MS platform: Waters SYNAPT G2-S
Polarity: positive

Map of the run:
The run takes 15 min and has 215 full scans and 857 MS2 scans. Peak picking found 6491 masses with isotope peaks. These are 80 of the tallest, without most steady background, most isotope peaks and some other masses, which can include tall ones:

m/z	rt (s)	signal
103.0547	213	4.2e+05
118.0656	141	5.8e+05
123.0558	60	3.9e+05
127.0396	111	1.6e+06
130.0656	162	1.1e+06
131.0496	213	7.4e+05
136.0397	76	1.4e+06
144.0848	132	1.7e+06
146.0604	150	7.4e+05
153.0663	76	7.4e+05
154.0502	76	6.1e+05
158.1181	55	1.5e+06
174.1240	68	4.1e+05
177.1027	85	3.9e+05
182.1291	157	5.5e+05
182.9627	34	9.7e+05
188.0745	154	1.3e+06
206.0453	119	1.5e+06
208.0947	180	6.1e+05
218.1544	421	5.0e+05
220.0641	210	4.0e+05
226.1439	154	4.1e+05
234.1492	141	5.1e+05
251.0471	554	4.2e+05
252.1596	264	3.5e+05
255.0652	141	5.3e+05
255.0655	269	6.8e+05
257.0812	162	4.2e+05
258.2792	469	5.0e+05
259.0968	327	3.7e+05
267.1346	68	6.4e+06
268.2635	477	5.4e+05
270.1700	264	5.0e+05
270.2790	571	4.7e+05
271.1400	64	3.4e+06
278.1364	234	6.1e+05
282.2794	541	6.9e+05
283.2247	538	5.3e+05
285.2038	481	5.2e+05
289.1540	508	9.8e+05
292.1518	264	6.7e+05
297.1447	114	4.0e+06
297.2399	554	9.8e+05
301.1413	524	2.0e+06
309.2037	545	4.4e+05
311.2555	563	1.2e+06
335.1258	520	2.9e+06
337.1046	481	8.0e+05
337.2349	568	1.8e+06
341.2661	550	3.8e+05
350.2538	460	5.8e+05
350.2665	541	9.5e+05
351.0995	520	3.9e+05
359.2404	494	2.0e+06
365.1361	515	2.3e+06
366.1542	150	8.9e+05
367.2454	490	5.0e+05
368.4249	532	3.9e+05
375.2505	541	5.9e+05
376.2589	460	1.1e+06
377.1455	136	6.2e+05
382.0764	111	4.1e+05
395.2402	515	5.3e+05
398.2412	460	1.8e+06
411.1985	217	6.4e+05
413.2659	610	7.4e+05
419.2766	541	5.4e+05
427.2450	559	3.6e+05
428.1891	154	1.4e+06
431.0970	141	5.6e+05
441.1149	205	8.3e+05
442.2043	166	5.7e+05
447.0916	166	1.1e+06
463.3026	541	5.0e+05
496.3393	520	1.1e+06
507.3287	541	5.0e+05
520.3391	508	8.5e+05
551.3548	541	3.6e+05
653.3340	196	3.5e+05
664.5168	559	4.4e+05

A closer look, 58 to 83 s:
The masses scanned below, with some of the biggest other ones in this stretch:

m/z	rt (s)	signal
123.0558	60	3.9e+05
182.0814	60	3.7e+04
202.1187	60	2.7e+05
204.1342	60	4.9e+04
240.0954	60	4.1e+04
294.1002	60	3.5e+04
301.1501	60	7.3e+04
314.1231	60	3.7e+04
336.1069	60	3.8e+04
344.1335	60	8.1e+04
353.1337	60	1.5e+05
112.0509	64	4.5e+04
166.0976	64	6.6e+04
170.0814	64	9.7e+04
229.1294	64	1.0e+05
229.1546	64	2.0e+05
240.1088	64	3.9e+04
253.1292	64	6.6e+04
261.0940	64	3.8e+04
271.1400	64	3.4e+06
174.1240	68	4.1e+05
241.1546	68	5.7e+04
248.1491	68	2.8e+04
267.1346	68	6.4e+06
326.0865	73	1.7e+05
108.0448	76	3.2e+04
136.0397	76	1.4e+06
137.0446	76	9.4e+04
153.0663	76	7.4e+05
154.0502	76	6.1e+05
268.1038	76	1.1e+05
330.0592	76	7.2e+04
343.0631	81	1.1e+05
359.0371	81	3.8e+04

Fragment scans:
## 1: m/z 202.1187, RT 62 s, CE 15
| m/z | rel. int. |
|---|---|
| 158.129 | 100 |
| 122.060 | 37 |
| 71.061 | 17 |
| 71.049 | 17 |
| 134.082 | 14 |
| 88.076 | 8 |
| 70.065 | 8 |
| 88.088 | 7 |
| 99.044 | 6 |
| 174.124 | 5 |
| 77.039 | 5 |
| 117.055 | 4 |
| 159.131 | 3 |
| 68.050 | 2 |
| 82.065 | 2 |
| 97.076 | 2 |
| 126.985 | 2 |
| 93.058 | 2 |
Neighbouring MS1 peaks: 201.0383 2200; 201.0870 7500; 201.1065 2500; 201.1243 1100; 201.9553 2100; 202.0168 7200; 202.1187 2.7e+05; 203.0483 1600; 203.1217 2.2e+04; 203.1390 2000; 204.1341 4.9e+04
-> Best ion formula, uncertain: C8H16N3O3+.
Fragment ions:
70.065 C4H8N+
71.049 C4H7O+
71.061 C3H7N2+
77.039 C6H5+
88.076 C4H10NO+
88.088 C3H10N3+
99.044 C5H7O2+
122.060 C7H8NO+
134.082 C5H12NO3+ loss of C3H4N2
158.129 C7H16N3O+ loss of CO2
174.124 C7H16N3O2+ loss of CO

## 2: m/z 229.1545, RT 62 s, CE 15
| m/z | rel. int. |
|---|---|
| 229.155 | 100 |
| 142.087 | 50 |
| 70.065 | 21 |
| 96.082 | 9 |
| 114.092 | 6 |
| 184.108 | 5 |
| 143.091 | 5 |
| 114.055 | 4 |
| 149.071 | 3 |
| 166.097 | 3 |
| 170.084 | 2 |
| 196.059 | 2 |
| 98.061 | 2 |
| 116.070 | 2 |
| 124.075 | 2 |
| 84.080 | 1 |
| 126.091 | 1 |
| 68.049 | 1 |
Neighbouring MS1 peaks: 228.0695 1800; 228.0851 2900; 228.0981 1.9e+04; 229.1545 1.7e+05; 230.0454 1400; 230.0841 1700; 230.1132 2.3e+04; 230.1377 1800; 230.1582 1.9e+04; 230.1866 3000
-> Tentatively Tmap, CC(C(=O)N1CCCC1C(=O)[O-])[N+](C)(C)C (C11H21N2O3, [M]+).
Structure candidates, most likely first:
Tmap, CC(C(=O)N1CCCC1C(=O)[O-])[N+](C)(C)C as [M]+: 64%
C[N+](C)(C)CCC(=O)N1CCCC1C(=O)O as [M]+ (in silico): 3%
not listed: 33%
Fragment ions:
70.065 C4H8N+
96.082 C6H10N+
114.055 C5H8NO2+
114.092 C6H12NO+
142.087 C7H12NO2+ loss of C4H9NO
149.071 C8H9N2O+
229.155 C11H21N2O3+ (precursor)

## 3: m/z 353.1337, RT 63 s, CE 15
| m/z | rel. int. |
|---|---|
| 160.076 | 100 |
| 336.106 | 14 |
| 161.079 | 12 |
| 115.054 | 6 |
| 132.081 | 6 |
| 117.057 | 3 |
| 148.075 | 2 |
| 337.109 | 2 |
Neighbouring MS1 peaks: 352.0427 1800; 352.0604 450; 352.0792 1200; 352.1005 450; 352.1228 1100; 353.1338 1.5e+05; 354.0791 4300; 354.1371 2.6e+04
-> Tentatively Serotonin glucuronide, NCCc1c[nH]c2ccc(OC3OC(C(=O)O)C(O)C(O)C3O)cc12 or a related isomer (C16H20N2O7, [M+H]+).
Structure candidates for C16H20N2O7 [M+H]+, most likely first:
Serotonin glucuronide, NCCc1c[nH]c2ccc(OC3OC(C(=O)O)C(O)C(O)C3O)cc12: 21%
not listed: 79%
Fragment ions:
115.054 C9H7+
132.081 C9H10N+
160.076 C10H10NO+
336.106 C16H18NO7+ loss of NH3

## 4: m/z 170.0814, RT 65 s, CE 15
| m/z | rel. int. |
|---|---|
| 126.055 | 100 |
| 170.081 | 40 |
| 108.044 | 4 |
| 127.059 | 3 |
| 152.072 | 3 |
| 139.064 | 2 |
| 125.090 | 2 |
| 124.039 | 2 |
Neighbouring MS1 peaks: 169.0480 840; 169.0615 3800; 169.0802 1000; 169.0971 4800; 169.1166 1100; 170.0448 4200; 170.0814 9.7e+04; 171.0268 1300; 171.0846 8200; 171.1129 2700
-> Likely formula C8H11NO3 ([M+H]+, ion C8H12NO3+).
Fragment ions:
108.044 C6H6NO+ loss of C2H6O2
126.055 C6H8NO2+ loss of C2H4O
170.081 C8H12NO3+ (precursor)

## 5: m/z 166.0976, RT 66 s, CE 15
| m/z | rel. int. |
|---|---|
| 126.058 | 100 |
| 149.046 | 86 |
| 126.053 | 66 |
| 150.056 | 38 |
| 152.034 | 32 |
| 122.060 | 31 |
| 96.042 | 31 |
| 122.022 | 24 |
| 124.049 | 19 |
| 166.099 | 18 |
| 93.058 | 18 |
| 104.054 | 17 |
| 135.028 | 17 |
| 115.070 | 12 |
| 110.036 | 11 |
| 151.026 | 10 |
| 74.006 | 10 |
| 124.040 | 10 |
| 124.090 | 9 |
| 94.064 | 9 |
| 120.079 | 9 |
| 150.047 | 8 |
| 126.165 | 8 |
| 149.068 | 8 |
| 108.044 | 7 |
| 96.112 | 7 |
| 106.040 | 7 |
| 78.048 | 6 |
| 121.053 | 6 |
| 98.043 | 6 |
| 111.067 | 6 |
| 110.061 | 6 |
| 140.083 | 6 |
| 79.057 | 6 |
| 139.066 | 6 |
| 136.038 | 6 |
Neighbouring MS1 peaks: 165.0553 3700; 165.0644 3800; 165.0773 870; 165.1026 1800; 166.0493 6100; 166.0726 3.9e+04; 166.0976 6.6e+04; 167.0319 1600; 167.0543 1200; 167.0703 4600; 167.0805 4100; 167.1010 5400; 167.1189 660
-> Best ion formula, uncertain: C8H12N3O+. This spectrum alone may not be enough to confirm it. Much of the strong signal is not assigned to this ion.

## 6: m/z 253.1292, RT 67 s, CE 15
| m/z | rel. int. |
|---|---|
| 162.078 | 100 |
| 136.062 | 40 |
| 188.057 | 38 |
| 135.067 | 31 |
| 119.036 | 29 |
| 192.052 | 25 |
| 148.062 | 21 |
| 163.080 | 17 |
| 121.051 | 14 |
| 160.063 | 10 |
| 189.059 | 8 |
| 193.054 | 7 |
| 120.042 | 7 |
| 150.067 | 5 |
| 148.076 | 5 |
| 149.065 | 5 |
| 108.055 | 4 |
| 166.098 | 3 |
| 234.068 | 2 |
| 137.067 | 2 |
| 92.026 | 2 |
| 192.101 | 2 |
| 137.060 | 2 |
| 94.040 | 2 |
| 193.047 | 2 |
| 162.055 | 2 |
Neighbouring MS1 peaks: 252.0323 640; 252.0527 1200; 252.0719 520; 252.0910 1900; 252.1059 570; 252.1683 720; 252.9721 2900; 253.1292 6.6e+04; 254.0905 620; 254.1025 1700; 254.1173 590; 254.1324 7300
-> Best ion formula, uncertain: C11H17N4O3+. This ion alone may not settle the call.

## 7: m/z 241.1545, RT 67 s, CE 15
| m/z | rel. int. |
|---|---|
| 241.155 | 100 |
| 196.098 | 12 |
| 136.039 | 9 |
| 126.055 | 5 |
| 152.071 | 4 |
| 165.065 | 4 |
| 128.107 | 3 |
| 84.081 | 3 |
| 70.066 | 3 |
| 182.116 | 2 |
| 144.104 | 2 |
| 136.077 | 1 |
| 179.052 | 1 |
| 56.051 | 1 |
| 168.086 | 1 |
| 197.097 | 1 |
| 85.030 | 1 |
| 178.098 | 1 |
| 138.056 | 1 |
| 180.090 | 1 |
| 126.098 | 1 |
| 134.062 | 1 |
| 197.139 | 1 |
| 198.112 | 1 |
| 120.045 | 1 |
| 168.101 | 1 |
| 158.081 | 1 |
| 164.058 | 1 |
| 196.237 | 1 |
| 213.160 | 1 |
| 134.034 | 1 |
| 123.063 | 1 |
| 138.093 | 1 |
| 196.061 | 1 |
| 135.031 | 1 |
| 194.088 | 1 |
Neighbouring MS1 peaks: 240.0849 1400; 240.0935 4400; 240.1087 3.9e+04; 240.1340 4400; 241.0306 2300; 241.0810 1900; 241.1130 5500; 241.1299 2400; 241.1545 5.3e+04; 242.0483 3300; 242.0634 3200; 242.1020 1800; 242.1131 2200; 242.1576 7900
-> Best ion formula, uncertain: C12H21N2O3+. This spectrum alone may not be enough to confirm it.
Fragment ions:
56.051 C3H6N+
70.066 C4H8N+
84.081 C5H10N+
85.030 C4H5O2+
120.045 C7H6NO+
126.055 C6H8NO2+
128.107 C7H14NO+
136.077 C8H10NO+
138.056 C7H8NO2+
138.093 C8H12NO+
152.071 C8H10NO2+ loss of C4H11NO
158.081 C7H12NO3+ loss of C5H9N
196.098 C10H14NO3+ loss of C2H7N
198.112 C10H16NO3+ loss of C2H5N
213.160 C11H21N2O2+ loss of CO
241.155 C12H21N2O3+ (precursor)

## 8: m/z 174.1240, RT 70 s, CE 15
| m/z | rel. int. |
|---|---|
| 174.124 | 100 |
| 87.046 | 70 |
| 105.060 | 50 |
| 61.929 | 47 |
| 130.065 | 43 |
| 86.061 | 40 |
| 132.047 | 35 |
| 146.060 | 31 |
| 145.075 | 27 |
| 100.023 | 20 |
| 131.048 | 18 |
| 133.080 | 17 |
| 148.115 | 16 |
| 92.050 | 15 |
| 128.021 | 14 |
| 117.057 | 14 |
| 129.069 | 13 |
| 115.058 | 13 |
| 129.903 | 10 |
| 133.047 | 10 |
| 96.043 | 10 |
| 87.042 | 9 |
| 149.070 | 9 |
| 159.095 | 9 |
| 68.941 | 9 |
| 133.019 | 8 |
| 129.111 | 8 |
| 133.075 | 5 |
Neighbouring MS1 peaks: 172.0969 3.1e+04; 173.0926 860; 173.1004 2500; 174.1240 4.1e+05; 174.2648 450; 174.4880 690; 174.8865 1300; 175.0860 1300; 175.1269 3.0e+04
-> Small ions: 86.061 C4H8NO+.

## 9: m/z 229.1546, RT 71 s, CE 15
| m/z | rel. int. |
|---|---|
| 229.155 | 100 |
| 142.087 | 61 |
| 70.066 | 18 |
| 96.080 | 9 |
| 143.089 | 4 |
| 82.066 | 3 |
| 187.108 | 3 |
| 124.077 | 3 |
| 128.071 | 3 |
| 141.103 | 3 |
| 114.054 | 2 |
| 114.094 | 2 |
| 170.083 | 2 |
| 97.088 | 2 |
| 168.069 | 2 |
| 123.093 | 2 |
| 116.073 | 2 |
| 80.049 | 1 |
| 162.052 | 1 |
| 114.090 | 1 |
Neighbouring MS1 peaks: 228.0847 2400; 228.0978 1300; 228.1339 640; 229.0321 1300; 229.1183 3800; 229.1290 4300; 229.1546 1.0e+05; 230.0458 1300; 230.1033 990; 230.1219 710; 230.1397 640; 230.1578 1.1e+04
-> Tentatively Tmap, CC(C(=O)N1CCCC1C(=O)[O-])[N+](C)(C)C (C11H21N2O3, [M]+).
Structure candidates, most likely first:
Tmap, CC(C(=O)N1CCCC1C(=O)[O-])[N+](C)(C)C as [M]+: 64%
C[N+](C)(C)CCC(=O)N1CCCC1C(=O)O as [M]+ (in silico): 3%
not listed: 33%
Fragment ions:
70.066 C4H8N+
82.066 C5H8N+
96.080 C6H10N+
124.077 C7H10NO+
128.071 C6H10NO2+
141.103 C7H13N2O+ loss of C4H8O2
142.087 C7H12NO2+ loss of C4H9NO
187.108 C8H15N2O3+ loss of C3H6
229.155 C11H21N2O3+ (precursor)

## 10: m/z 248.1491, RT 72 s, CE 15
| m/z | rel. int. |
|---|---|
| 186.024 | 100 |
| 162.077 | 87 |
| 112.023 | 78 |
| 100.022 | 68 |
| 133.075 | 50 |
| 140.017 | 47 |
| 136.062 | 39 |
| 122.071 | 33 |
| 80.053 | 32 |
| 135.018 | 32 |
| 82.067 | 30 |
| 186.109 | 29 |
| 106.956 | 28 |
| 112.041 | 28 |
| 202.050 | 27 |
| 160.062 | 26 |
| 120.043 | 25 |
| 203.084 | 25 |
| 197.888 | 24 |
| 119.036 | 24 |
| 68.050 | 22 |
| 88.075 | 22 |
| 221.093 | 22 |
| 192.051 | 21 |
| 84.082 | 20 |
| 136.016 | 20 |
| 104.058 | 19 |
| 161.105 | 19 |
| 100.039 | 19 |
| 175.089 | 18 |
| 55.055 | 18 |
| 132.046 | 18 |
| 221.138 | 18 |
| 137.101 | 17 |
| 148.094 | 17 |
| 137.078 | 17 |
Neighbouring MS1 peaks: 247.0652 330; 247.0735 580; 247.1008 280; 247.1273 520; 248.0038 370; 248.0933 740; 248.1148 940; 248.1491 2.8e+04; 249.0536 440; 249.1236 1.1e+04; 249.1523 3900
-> Mass differences fit HCN to 221.138. Small ions: 88.075 C4H10NO+, 84.082 C5H10N+, 82.067 C5H8N+, 68.050 C4H6N+, 55.055 C4H7+. Often a marker: 84.082 (lysine or pipecolate immonium); isomers are possible.

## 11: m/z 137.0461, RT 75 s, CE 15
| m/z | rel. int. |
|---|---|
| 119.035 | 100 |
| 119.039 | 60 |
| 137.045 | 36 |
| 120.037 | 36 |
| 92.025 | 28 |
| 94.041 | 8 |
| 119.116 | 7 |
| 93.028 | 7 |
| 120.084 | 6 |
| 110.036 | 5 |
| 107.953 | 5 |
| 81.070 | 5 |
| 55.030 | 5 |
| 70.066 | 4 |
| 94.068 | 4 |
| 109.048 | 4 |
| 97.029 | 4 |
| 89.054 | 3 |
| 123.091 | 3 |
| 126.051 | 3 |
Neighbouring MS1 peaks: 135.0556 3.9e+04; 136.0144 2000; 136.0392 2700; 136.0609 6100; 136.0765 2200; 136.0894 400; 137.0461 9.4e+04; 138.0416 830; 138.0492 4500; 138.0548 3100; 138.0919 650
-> Likely formula C5H4N4O ([M+H]+, ion C5H5N4O+).
Structure candidates for C5H4N4O [M+H]+, most likely first:
8H-purin-2-ol, Oc1ncc2c(n1)=NCN=2: 16%
Allopurinol, Oc1ncnc2n[nH]cc12: 5%
Hypoxanthine, Oc1ncnc2nc[nH]c12: 4%
not listed: 75%
Fragment ions:
55.030 C2H3N2+ loss of C3H2N2O
92.025 C4H2N3+ loss of CH3NO
94.041 C4H4N3+ loss of HNCO
110.036 C4H4N3O+ loss of HCN
119.035 C5H3N4+ loss of H2O
137.045 C5H5N4O+ (precursor)

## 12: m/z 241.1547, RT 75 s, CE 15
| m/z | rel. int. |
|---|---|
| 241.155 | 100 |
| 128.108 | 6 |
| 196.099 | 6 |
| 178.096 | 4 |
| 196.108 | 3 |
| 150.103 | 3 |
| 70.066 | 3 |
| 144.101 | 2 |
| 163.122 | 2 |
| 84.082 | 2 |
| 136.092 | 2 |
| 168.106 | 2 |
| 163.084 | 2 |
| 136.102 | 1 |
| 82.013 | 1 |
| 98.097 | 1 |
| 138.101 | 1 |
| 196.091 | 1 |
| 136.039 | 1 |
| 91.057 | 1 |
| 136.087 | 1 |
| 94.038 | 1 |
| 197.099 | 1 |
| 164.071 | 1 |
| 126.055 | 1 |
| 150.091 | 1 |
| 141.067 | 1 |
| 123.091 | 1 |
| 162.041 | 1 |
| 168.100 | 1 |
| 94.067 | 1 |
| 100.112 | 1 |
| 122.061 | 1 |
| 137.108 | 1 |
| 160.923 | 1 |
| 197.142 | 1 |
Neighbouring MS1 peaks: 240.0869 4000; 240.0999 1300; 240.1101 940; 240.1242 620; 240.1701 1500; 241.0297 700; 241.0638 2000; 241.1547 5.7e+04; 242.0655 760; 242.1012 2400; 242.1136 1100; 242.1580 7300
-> Best ion formula, uncertain: C12H21N2O3+. This spectrum alone may not be enough to confirm it.
Fragment ions:
70.066 C4H8N+
84.082 C5H10N+
94.067 C6H8N+
98.097 C6H12N+
100.112 C6H14N+
122.061 C7H8NO+
123.091 C7H11N2+
126.055 C6H8NO2+
128.108 C7H14NO+
137.108 C8H13N2+
141.067 C6H9N2O2+
144.101 C7H14NO2+ loss of C5H7NO
150.091 C9H12NO+ loss of C3H9NO2
163.122 C10H15N2+ loss of C2H6O3
164.071 C9H10NO2+
196.099 C10H14NO3+ loss of C2H7N
241.155 C12H21N2O3+ (precursor)

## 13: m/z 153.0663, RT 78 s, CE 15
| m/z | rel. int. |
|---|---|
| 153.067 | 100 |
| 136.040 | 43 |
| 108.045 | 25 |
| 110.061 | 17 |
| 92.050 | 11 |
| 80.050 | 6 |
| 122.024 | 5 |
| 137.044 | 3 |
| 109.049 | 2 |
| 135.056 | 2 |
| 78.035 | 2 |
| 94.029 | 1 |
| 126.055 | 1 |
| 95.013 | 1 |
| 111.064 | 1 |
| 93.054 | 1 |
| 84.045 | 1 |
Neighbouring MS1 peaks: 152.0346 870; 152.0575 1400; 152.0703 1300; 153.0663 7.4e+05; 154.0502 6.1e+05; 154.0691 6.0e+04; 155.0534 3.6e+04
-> Best structure, with high confidence: N1-Methyl-2-pyridone-5-carboxamide, Cn1cc(C(N)=O)ccc1=O (C7H8N2O2, [M+H]+). Class: Pyridines and derivatives.
Structure candidates for C7H8N2O2 [M+H]+, most likely first:
N1-Methyl-2-pyridone-5-carboxamide, Cn1cc(C(N)=O)ccc1=O: 93%
not listed: 7%
Fragment ions:
80.050 C5H6N+ loss of C2H3NO2
92.050 C6H6N+ loss of CH3NO2
108.045 C6H6NO+ loss of CH3NO
110.061 C6H8NO+ loss of HNCO
122.024 C6H4NO2+ loss of CH5N
135.056 C7H7N2O+ loss of H2O
136.040 C7H6NO2+ loss of NH3
153.067 C7H9N2O2+ (precursor)

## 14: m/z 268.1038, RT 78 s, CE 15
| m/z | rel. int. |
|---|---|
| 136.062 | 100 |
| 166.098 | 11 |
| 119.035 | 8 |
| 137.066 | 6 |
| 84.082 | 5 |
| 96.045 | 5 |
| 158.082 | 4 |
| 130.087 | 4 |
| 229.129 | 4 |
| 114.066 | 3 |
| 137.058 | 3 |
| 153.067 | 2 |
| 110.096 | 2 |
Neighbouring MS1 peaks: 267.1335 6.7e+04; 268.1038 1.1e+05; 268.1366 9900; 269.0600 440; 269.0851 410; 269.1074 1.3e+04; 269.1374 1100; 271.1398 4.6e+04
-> [M+H]+ of C10H13N5O4, probably Adenosine, Nc1ncnc2c1ncn2C1OC(CO)C(O)C1O.
Structure candidates for C10H13N5O4 [M+H]+, most likely first:
Adenosine, Nc1ncnc2c1ncn2C1OC(CO)C(O)C1O: 72%
not listed: 28%
Fragment ions:
84.082 C5H10N+
96.045 C5H6NO+
136.062 C5H6N5+ protonated adenine
166.098 C8H12N3O+

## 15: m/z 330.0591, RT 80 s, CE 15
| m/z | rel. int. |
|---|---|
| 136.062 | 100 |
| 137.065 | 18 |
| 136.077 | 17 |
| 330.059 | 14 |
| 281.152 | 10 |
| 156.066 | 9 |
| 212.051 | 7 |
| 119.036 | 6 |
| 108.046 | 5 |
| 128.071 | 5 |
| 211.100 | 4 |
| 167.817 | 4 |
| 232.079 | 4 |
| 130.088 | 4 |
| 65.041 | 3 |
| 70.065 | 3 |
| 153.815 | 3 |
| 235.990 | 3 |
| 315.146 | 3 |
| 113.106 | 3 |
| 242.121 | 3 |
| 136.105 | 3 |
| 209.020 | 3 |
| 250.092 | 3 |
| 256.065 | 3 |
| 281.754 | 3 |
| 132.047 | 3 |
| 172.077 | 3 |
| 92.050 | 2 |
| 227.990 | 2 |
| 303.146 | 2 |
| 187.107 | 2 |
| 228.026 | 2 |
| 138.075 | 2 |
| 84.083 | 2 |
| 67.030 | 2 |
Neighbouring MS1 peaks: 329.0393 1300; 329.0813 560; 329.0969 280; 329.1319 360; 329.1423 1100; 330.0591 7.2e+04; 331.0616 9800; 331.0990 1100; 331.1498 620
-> Best ion formula, uncertain: C10H13N5O6P+.
Fragment ions:
108.046 C6H6NO+
128.071 C6H10NO2+
330.059 C10H13N5O6P+ (precursor)

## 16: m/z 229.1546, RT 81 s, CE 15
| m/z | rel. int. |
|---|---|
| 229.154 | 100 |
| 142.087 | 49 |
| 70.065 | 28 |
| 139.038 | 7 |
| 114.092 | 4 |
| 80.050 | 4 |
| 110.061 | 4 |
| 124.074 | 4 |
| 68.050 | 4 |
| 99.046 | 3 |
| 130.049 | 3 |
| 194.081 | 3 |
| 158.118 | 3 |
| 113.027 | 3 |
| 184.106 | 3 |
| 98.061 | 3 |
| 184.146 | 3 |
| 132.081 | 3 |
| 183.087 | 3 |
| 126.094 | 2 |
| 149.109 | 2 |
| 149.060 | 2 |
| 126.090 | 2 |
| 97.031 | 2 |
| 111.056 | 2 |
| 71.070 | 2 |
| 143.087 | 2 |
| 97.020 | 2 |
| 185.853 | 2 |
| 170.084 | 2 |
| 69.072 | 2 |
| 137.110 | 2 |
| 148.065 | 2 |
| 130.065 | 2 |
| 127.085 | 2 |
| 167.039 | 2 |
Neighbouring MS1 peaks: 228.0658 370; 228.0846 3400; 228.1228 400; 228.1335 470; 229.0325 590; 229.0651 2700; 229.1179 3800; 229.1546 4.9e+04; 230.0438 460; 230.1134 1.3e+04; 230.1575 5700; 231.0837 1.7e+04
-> Tentatively Tmap, CC(C(=O)N1CCCC1C(=O)[O-])[N+](C)(C)C (C11H21N2O3, [M]+). A better scan would help confirm this.
Structure candidates for C11H20N2O3 [M]+, most likely first:
Tmap, CC(C(=O)N1CCCC1C(=O)[O-])[N+](C)(C)C: 63%
not listed: 37%
Fragment ions:
68.050 C4H6N+
70.065 C4H8N+
80.050 C5H6N+
98.061 C5H8NO+
99.046 C5H7O2+
110.061 C6H8NO+
111.056 C5H7N2O+
114.092 C6H12NO+
130.049 C5H8NO3+ loss of C6H13N
132.081 C9H10N+
142.087 C7H12NO2+ loss of C4H9NO
149.109 C9H13N2+
158.118 C8H16NO2+ loss of C3H5NO
229.154 C11H21N2O3+ (precursor)

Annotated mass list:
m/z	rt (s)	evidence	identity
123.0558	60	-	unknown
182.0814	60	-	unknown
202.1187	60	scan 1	tentatively C8H16N3O3+
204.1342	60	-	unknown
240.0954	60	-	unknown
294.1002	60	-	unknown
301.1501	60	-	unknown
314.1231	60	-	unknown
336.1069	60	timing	probably [M+H-NH3]+ of the molecule that gives 353.1337 (tentatively Serotonin glucuronide or an isomer)
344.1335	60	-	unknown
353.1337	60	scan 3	tentatively Serotonin glucuronide or an isomer, C16H20N2O7 [M+H]+
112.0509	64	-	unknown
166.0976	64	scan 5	tentatively C8H12N3O+ (the spectrum may be mixed)
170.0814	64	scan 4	probably C8H11NO3 [M+H]+
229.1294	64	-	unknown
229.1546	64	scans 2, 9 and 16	tentatively Tmap, C11H21N2O3 [M]+
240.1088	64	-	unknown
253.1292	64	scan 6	tentatively C11H17N4O3+
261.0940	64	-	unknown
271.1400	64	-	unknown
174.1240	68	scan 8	unknown
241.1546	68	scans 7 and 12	tentatively C12H21N2O3+
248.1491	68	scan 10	unknown
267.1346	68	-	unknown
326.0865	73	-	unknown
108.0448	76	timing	probably an in-source fragment of the molecule that gives 153.0663 (N1-Methyl-2-pyridone-5-carboxamide)
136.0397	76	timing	probably [M+H-NH3]+ of the molecule that gives 153.0663 (N1-Methyl-2-pyridone-5-carboxamide)
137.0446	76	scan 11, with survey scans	probably an isotope peak of 136.0397, and not the ion that its scan alone suggests
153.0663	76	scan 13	N1-Methyl-2-pyridone-5-carboxamide, C7H8N2O2 [M+H]+
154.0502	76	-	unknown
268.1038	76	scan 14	likely Adenosine, C10H13N5O4 [M+H]+
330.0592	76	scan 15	tentatively C10H13N5O6P+
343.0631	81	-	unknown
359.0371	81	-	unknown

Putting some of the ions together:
- At 60 s, 2 masses probably come from one molecule, tentatively Serotonin glucuronide or an isomer (C16H20N2O7): 353.1337 [M+H]+ and 336.1069 [M+H-NH3]+.
- At 76 s, 3 masses probably come from one molecule, N1-Methyl-2-pyridone-5-carboxamide (C7H8N2O2): 153.0663 [M+H]+, 136.0397 [M+H-NH3]+ and 108.0448 fragment.